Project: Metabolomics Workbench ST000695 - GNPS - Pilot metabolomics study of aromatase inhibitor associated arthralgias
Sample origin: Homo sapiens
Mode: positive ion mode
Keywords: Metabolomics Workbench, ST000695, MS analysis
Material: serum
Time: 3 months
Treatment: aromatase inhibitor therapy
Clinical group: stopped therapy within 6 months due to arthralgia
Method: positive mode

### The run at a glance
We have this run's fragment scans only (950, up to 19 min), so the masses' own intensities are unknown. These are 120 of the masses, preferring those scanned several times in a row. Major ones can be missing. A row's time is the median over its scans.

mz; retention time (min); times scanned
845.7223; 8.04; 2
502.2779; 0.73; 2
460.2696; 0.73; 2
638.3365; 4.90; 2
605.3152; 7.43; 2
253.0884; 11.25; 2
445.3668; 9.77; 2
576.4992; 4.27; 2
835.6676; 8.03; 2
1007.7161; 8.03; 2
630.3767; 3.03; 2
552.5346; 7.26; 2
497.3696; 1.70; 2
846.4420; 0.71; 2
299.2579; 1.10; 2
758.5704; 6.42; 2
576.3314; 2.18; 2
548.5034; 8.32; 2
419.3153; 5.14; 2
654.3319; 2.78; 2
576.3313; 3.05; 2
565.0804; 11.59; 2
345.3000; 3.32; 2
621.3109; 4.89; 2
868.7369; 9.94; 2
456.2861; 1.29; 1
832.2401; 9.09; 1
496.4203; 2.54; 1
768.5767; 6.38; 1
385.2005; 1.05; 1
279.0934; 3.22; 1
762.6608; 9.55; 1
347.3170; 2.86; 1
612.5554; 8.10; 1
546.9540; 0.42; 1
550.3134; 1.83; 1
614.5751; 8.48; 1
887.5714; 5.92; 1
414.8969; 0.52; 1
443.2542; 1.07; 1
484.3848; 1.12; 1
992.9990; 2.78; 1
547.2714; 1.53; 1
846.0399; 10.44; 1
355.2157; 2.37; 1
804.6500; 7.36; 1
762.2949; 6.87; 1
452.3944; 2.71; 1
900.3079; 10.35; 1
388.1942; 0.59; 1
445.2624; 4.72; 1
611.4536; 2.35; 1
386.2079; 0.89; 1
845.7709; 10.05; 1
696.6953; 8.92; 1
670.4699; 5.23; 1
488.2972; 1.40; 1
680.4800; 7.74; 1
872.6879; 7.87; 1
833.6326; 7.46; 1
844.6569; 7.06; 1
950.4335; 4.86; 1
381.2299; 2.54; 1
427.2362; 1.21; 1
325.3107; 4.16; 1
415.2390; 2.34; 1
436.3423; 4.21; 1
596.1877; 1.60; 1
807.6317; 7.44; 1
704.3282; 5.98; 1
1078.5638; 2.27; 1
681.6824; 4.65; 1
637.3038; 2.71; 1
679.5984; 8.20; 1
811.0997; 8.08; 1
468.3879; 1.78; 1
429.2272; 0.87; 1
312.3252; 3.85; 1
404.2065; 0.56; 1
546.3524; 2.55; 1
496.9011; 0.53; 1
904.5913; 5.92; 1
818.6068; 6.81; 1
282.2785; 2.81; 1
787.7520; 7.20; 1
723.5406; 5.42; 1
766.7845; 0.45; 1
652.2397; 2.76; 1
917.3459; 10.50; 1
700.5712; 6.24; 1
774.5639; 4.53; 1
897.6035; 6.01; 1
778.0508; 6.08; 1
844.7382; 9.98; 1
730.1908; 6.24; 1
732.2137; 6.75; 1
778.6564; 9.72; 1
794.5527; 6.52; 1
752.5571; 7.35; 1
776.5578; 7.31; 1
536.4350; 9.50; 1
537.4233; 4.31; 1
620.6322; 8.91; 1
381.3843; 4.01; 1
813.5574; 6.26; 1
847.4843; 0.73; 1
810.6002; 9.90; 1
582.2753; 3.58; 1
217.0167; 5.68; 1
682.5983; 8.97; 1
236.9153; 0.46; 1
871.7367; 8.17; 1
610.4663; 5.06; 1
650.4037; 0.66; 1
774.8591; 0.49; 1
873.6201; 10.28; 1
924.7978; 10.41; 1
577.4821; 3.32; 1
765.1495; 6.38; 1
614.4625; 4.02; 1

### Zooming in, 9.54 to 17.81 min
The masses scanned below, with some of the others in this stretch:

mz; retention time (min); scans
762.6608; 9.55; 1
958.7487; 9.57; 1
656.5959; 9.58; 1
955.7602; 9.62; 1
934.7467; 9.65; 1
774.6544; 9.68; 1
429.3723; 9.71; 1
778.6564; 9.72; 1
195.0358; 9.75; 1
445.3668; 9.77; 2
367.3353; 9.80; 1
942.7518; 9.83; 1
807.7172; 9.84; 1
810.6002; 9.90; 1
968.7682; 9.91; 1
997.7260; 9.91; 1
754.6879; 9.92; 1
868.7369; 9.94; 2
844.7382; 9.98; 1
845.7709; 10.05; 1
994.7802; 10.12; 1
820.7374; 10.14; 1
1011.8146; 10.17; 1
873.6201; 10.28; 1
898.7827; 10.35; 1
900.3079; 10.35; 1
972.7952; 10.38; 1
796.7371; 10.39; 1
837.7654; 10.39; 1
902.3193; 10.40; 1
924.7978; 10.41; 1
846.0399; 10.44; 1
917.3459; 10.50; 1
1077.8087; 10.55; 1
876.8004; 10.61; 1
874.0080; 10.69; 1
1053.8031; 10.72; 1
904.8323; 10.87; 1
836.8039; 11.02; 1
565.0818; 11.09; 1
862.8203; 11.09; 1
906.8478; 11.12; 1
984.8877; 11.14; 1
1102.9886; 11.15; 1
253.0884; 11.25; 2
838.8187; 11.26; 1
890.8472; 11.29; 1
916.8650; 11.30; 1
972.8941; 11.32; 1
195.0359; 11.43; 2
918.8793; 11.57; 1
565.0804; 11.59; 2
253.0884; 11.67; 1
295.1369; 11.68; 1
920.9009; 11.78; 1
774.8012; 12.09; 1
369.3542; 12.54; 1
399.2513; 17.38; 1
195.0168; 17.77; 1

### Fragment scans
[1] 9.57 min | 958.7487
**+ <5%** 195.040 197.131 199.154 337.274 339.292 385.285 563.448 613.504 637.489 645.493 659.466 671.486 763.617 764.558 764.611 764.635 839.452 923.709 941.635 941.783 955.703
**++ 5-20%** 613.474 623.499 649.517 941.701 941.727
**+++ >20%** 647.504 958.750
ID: Losses from the precursor: NH3 to 941.727, H2O + NH3 to 923.709. No formula scored well. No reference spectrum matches.

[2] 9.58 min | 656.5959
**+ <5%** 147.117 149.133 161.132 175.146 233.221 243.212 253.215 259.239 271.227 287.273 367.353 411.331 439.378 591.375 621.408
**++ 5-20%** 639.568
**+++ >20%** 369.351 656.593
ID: Best ion formula, uncertain: C43H78NO3+. Likely class: Steroids and steroid derivatives.

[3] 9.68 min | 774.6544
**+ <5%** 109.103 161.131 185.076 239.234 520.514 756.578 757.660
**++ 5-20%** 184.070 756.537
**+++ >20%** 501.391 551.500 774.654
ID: Ion formula C46H89NNaO6+; adduct and structure open. This ion alone may not settle the call.

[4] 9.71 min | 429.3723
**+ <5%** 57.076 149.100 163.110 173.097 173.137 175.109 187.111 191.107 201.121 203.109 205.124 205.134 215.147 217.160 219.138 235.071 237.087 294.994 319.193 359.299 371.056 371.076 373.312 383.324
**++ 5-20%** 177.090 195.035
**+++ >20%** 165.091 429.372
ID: Ion formula C29H49O2+; adduct and structure open.

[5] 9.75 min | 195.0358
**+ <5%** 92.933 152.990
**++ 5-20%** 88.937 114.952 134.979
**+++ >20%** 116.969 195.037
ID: Likely inorganic or metal-containing ion.

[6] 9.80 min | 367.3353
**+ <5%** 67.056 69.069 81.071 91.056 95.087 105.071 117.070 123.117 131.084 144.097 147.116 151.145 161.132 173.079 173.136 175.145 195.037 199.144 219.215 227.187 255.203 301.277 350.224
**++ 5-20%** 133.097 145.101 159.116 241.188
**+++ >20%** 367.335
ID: Ion formula C27H43+; adduct and structure open.

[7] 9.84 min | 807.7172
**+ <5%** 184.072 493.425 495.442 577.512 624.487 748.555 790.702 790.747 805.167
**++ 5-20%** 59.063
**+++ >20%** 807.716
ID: Best ion formula, uncertain: C49H95N2O6+. This ion alone may not settle the call.

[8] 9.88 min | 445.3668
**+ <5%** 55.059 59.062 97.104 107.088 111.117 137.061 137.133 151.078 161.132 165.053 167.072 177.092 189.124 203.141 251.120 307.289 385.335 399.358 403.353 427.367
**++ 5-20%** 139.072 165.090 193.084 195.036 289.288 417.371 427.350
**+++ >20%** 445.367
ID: Losses from the precursor: CO to 417.371. Best ion formula, uncertain: C29H49O3+.

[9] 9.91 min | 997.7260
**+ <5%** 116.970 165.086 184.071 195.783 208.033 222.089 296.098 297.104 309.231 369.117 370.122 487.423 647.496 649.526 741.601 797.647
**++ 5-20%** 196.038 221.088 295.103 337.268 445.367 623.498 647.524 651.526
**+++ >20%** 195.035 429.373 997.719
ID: Best ion formula, uncertain: C65H98NaO6+.

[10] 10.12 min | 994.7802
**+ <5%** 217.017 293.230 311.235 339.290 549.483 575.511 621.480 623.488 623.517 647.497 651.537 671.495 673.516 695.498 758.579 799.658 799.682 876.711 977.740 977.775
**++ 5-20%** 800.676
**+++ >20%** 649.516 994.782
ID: Ion formula C65H104NO6+; adduct and structure open.

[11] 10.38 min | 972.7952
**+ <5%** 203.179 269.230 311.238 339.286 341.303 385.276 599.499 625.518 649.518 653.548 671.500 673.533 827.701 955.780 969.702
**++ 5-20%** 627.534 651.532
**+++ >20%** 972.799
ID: Level 3: TG 60:10 | C63H102O6 | [M+NH4]+.

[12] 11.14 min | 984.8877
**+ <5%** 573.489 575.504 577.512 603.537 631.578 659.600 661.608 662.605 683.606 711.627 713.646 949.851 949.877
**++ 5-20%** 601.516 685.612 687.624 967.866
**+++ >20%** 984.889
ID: Likely formula C63H114O6 ([M+NH4]+, ion C63H118NO6+).

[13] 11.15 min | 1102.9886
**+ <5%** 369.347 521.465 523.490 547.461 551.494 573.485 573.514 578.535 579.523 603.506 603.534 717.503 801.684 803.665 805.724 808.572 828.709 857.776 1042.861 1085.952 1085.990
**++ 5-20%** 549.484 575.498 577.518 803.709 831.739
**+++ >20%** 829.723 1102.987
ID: Best ion formula, uncertain: C69H132NO8+.

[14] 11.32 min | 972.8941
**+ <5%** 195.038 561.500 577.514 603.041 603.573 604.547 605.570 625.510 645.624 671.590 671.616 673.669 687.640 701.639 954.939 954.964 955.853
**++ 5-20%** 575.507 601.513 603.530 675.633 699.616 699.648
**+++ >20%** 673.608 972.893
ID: Ion formula C62H118NO6+; adduct and structure open. Likely class: Glycerolipids.

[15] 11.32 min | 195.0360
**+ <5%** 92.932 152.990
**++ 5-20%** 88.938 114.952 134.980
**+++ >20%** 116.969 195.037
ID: Likely inorganic or metal-containing ion.

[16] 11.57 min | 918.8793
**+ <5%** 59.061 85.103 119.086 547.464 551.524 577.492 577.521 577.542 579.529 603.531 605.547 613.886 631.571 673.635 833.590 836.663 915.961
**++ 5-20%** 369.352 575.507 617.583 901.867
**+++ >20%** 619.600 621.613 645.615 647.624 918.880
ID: Ion formula C59H116NO5+; adduct and structure open. Likely class: Glycerolipids.

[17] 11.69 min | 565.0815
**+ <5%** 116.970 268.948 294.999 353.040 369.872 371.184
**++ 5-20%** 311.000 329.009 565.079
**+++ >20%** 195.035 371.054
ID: Candidate ion formulas, none certain: C16H27N2O16P2+, score 0.25. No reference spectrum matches.

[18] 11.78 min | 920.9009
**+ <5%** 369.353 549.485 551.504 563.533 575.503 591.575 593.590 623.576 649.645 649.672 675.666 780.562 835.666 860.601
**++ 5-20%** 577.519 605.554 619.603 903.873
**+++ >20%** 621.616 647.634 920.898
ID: Best ion formula, uncertain: C59H118NO5+.

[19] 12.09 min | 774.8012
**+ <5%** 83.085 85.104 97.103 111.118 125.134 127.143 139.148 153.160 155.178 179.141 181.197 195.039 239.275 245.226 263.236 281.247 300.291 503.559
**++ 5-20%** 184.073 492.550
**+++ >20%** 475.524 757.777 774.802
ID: Losses from the precursor: NH3 to 757.777. Low-mass fragments fit 111.118 C8H15+. No formula scored well. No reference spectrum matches.

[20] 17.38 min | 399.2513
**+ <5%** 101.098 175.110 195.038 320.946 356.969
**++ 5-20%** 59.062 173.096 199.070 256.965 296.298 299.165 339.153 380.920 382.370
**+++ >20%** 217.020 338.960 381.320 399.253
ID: Best ion formula, uncertain: C18H40O7P+.

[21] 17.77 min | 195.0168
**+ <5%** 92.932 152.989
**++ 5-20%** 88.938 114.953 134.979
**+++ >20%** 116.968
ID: Likely inorganic or metal-containing ion.

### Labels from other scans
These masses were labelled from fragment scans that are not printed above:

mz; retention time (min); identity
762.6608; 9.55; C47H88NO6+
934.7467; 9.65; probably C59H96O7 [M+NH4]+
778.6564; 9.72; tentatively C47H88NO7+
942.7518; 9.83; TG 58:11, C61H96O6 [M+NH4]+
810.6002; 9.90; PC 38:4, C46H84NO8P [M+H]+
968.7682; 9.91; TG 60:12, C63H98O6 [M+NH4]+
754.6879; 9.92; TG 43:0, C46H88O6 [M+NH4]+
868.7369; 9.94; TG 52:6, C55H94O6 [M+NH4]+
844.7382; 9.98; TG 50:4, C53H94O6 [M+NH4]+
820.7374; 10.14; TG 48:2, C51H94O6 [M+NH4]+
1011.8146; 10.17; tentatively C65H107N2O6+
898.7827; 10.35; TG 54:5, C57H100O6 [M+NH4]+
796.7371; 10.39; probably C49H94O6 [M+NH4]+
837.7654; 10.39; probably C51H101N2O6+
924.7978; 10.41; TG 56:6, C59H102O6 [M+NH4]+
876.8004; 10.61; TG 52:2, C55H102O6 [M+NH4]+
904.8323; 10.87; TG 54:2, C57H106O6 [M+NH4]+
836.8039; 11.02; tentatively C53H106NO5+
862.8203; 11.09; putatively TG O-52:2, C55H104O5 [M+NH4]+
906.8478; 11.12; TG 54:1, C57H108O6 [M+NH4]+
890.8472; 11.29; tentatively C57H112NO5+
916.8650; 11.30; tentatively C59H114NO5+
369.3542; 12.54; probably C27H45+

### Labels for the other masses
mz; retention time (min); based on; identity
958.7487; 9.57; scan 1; unknown
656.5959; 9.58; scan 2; tentatively C43H78NO3+
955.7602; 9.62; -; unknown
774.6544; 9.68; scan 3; probably C46H89NNaO6+
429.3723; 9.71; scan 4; C29H49O2+
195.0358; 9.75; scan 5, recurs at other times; probably an inorganic or metal-containing ion (perhaps background, or a peak's tail)
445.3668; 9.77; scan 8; tentatively C29H49O3+
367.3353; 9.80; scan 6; probably C27H43+
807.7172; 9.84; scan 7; tentatively C49H95N2O6+
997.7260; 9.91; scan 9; tentatively C65H98NaO6+
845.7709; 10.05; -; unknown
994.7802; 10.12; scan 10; C65H104NO6+
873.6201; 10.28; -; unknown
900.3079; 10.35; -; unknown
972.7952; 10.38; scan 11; TG 60:10, C63H102O6 [M+NH4]+
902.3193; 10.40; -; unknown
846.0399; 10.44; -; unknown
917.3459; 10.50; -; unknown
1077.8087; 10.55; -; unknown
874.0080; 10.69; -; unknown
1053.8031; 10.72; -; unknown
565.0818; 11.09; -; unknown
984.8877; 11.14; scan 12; probably C63H114O6 [M+NH4]+
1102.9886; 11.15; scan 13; tentatively C69H132NO8+
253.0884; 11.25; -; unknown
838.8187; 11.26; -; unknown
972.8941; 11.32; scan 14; C62H118NO6+
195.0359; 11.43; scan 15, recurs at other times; probably an inorganic or metal-containing ion (perhaps background, or a peak's tail)
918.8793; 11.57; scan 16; C59H116NO5+
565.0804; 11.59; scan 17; unknown
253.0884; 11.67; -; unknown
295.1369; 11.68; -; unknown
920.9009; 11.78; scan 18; tentatively C59H118NO5+
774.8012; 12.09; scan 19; unknown
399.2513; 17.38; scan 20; tentatively C18H40O7P+
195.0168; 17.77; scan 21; probably an inorganic or metal-containing ion